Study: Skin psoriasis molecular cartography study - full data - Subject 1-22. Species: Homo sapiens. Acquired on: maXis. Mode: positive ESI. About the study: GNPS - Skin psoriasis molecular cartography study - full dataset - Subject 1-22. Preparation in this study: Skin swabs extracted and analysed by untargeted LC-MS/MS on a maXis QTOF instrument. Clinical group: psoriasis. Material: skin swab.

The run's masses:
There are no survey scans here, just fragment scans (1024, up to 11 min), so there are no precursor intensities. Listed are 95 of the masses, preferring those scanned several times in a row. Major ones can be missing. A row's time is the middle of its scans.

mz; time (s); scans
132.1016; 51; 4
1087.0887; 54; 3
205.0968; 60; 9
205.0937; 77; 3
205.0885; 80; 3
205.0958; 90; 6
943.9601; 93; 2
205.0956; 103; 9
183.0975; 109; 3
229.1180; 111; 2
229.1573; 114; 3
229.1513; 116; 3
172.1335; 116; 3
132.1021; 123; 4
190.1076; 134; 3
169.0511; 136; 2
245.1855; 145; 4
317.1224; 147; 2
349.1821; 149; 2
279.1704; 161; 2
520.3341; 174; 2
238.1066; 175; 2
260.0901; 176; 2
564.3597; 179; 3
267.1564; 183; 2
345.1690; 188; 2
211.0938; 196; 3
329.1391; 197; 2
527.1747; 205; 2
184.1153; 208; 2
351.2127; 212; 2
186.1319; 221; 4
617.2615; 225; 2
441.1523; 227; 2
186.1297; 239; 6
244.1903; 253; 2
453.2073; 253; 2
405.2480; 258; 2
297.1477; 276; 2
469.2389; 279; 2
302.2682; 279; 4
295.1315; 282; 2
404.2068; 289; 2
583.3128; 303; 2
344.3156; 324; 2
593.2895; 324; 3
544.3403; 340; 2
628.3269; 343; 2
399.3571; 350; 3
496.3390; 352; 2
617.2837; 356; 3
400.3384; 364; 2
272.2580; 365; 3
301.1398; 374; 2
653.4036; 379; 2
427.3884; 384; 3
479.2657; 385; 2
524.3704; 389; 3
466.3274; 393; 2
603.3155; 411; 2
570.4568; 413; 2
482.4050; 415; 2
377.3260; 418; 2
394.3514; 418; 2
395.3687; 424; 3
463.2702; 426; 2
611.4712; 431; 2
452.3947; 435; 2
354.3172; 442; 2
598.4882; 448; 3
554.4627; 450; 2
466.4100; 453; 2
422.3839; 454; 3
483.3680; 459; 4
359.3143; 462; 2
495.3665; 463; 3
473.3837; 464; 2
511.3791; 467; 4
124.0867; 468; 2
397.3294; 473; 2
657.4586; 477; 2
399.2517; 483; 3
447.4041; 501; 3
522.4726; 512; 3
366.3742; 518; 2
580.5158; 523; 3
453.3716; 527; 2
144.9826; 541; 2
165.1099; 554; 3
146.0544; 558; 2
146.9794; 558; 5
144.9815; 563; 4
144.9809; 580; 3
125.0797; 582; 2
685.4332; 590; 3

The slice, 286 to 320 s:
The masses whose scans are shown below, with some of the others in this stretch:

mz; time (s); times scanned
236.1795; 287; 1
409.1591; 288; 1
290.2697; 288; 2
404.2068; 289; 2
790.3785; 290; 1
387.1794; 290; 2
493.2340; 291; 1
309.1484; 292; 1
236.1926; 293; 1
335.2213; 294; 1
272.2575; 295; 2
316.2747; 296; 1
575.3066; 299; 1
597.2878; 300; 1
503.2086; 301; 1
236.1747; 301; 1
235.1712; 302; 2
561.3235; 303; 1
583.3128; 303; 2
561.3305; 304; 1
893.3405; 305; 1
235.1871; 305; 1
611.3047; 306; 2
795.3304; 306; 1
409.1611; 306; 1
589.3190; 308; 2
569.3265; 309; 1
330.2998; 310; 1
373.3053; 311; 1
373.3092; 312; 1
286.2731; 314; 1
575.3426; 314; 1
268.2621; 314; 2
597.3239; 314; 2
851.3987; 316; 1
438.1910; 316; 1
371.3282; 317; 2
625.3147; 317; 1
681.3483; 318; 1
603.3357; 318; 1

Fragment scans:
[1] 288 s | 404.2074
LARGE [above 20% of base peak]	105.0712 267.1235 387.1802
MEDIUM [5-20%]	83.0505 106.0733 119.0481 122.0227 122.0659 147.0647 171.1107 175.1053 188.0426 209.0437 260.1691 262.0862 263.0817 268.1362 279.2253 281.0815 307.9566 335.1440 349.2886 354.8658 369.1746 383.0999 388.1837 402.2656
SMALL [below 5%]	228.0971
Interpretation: Tentative composition C22H30NO6+. This scan alone may not settle the call.

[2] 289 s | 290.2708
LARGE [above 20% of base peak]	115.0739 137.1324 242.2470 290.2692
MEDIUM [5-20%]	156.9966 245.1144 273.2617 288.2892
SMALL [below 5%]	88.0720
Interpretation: Tentative composition C16H36NO3+. This scan alone may not settle the call.
Fragment ions:
- m/z 290.2692 precursor
- m/z 242.2470 C15H32NO+ (loss of CH4O2)
- m/z 137.1324 C10H17+

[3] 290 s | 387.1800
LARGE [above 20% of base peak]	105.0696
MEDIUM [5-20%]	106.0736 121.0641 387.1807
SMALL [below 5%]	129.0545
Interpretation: [M+H]+ of C22H26O6; best candidate, uncertain: Cc1ccc(C2OC3COC(c4ccc(C)cc4)OC3C(C(O)CO)O2)cc1.
Fragment ions:
- m/z 387.1807 precursor
- m/z 129.0545 C6H9O3+
- m/z 121.0641 C8H9O+
- m/z 105.0696 C8H9+
Ranked candidates for C22H26O6 [M+H]+:
- Cc1ccc(C2OC3COC(c4ccc(C)cc4)OC3C(C(O)CO)O2)cc1, p=0.51
- Cc1ccc(C2OCC(C3OC(c4ccc(C)cc4)OC3C(O)CO)O2)cc1, p=0.05
- Cc1ccc(C2OCC(C(O)C(O)C3COC(c4ccc(C)cc4)O3)O2)cc1, p=0.04
- not listed, p=0.40

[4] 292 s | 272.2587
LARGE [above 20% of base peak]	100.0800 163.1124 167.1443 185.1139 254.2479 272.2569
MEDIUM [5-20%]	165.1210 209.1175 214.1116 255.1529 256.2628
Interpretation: Ion formula C16H34NO2+; adduct and structure open.

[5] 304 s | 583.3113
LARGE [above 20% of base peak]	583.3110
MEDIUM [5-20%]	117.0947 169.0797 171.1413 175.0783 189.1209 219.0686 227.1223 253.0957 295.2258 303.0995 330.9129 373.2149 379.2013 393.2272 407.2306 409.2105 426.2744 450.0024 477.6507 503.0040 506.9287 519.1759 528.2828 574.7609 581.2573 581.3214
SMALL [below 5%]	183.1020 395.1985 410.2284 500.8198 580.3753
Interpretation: Tentative composition C28H48NaO11+. Another ion of the same compound would help confirm this.

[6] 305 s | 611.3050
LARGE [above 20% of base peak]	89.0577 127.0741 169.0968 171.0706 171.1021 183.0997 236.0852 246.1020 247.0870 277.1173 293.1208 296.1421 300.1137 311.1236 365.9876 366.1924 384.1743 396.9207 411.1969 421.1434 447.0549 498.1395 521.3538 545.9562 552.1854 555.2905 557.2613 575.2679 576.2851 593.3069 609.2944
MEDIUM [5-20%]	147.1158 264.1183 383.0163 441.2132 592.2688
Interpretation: Tentative composition C29H48NaO12+. Another ion of the same compound would help confirm this.

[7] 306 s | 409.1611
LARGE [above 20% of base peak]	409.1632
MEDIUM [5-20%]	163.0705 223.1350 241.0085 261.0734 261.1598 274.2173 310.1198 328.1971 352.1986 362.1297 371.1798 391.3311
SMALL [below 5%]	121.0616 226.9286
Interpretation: Tentative composition C22H26NaO6+. This scan alone may not settle the call.

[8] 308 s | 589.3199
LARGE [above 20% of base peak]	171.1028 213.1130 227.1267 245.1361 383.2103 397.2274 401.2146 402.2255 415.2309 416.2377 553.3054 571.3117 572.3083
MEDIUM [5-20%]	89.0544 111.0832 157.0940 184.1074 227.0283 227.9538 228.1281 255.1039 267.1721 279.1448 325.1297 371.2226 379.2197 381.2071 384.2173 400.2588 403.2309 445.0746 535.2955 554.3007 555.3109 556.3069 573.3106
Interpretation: Tentative composition C29H49O12+.
Fragment ions:
- m/z 571.3117 C29H47O11+ (loss of H2O)
- m/z 416.2377 C21H36O8+•
- m/z 415.2309 C21H35O8+
- m/z 402.2255 C20H34O8+•
- m/z 401.2146 C20H33O8+
- m/z 325.1297 C16H21O7+
- m/z 279.1448 C12H23O7+
- m/z 267.1721 C19H23O+
- m/z 227.1267 C12H19O4+
- m/z 213.1130 C11H17O4+

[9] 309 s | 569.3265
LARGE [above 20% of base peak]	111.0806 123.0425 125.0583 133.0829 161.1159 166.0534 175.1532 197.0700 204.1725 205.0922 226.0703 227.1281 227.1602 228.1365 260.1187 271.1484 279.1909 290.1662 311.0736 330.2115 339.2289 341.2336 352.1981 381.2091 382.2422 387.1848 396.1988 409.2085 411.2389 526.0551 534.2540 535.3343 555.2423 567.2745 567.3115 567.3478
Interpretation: Ion C28H50NaO10+, likely [M+Na]+ of C28H50O10; structure open. Another ion of the same compound would help confirm this.
Fragment ions:
- m/z 411.2389 C22H35O7+
- m/z 409.2085 C18H33O10+
- m/z 381.2091 C17H33O9+
- m/z 341.2336 C19H33O5+
- m/z 290.1662 C21H22O+•
- m/z 279.1909 C15H28NaO3+
- m/z 271.1484 C21H19+
- m/z 227.1602 C11H24NaO3+
- m/z 227.1281 C12H19O4+
- m/z 161.1159 C8H17O3+
- m/z 123.0425 C5H8NaO2+
- m/z 111.0806 C7H11O+

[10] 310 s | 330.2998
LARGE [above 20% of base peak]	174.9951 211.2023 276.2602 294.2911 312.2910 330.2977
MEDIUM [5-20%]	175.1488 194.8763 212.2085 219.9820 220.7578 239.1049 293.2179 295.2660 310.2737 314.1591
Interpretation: Tentative composition C19H40NO3+. Much of the strong signal is not assigned to this ion.

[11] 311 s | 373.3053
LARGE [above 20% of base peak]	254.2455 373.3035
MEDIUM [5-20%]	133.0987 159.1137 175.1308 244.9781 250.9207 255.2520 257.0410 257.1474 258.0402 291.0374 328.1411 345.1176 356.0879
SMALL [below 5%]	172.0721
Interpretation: Ion formula C20H41N2O4+; adduct and structure open. This scan alone may not settle the call.

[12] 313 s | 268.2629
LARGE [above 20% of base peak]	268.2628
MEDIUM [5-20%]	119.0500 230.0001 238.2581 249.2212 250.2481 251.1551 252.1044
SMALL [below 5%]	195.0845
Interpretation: Ion formula C17H34NO+; adduct and structure open. This scan alone may not settle the call.

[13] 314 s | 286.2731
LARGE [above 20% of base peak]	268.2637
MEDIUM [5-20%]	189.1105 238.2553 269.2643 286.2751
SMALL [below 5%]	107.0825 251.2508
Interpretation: Ion formula C17H36NO2+; adduct and structure open. This scan alone may not settle the call.
Fragment ions:
- m/z 286.2751 precursor
- m/z 268.2637 C17H34NO+ (loss of H2O)
Ranked candidates for C17H35NO2 [M+H]+:
- 3-hydroxy-N-methylhexadecanamide, CCCCCCCCCCCCCC(O)CC(=O)NC, p=0.10
- not listed, p=0.90

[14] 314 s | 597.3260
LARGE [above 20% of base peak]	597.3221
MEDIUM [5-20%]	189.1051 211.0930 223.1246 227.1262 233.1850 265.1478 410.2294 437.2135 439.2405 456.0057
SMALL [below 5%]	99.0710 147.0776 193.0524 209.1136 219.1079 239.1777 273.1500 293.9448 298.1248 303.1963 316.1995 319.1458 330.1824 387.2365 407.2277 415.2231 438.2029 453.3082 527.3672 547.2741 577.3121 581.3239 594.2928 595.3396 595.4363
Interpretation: Tentative composition C29H50NaO11+. This scan alone may not settle the call.

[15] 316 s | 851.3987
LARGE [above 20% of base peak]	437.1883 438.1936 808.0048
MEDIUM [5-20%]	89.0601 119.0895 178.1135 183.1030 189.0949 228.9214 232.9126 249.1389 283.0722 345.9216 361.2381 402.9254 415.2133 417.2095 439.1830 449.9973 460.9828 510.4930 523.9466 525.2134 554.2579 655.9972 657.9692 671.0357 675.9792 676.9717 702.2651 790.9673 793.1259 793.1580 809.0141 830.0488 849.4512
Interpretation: Tentative composition C48H60NaO12+. This scan alone may not settle the call.
Fragment ions:
- m/z 525.2134 C29H33O9+
- m/z 439.1830 C18H31O12+
- m/z 415.2133 C24H31O6+
- m/z 361.2381 C22H33O4+
- m/z 283.0722 C18H12NaO2+

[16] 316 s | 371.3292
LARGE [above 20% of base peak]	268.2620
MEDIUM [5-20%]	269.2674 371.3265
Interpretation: Tentative composition C21H43N2O3+. This scan alone may not settle the call.
Fragment ions:
- m/z 371.3265 precursor
- m/z 268.2620 C17H34NO+

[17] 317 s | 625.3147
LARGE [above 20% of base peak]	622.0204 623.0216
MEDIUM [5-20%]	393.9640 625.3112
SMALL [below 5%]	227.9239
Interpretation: Tentative composition C30H50NaO12+. This scan alone may not settle the call. Much of the strong signal is not assigned to this ion.

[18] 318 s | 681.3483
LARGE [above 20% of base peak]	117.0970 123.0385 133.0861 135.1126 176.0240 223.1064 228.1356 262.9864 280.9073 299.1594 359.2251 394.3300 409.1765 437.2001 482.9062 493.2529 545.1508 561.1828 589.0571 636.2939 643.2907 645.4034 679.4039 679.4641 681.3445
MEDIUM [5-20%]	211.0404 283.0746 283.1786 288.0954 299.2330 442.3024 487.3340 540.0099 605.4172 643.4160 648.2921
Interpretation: Tentative composition C33H54NaO13+. Another ion of the same compound would help confirm this. Much of the strong signal is not assigned to this ion.

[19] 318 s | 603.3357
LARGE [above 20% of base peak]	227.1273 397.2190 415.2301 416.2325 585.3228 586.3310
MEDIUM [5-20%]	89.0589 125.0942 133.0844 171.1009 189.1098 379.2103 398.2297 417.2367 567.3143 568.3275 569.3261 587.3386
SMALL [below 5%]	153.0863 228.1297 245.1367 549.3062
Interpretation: Tentative composition C30H51O12+.
Fragment ions:
- m/z 586.3310 C30H50O11+•
- m/z 585.3228 C30H49O11+ (loss of H2O)
- m/z 567.3143 C30H47O10+ (loss of 2 H2O)
- m/z 549.3062 C30H45O9+ (loss of 3 H2O)
- m/z 415.2301 C21H35O8+
- m/z 397.2190 C21H33O7+
- m/z 379.2103 C21H31O6+
- m/z 245.1367 C12H21O5+
- m/z 227.1273 C12H19O4+
- m/z 171.1009 C9H15O3+
- m/z 89.0589 C4H9O2+

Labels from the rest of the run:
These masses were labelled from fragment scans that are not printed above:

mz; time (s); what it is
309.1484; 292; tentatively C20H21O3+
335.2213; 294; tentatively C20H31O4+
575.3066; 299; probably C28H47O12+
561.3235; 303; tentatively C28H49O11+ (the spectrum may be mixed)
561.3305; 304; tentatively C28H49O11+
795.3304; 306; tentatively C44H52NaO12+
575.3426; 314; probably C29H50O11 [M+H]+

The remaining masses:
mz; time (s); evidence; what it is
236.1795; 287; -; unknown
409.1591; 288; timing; probably [M+Na]+ of the molecule that gives 387.1794 (C22H26O6)
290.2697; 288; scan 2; tentatively C16H36NO3+
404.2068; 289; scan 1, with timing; probably [M+NH4]+ of the molecule that gives 387.1794 (C22H26O6)
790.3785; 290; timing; probably [2M+NH4]+ of the molecule that gives 387.1794 (C22H26O6)
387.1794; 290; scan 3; tentatively Cc1ccc(C2OC3COC(c4ccc(C)cc4)OC3C(C(O)CO)O2)cc1, C22H26O6 [M+H]+
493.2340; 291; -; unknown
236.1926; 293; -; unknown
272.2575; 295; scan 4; probably C16H34NO2+
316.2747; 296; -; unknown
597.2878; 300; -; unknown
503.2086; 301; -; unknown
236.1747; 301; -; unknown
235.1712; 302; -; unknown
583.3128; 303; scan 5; tentatively C28H48NaO11+
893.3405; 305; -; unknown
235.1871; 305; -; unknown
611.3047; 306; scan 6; tentatively C29H48NaO12+
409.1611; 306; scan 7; tentatively C22H26NaO6+
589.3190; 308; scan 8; tentatively C29H49O12+
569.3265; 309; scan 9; probably C28H50O10 [M+Na]+
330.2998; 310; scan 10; tentatively C19H40NO3+ (the spectrum may be mixed)
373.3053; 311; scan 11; probably C20H41N2O4+
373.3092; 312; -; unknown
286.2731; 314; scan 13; probably C17H36NO2+
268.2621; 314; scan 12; probably C17H34NO+
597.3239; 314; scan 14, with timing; probably [M+Na]+ of the molecule that gives 575.3426 (C29H50O11)
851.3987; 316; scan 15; tentatively C48H60NaO12+
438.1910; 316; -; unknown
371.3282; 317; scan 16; tentatively C21H43N2O3+
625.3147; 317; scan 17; tentatively C30H50NaO12+ (the spectrum may be mixed)
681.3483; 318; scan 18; tentatively C33H54NaO13+ (the spectrum may be mixed)
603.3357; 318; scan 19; tentatively C30H51O12+

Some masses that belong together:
- At 290 s, 4 masses probably come from one molecule, tentatively Cc1ccc(C2OC3COC(c4ccc(C)cc4)OC3C(C(O)CO)O2)cc1 (C22H26O6): 387.1794 [M+H]+, 409.1591 [M+Na]+, 404.2068 [M+NH4]+ and 790.3785 [2M+NH4]+.
- At 314 s, 2 masses probably come from one molecule, C29H50O11: 575.3426 [M+H]+ and 597.3239 [M+Na]+.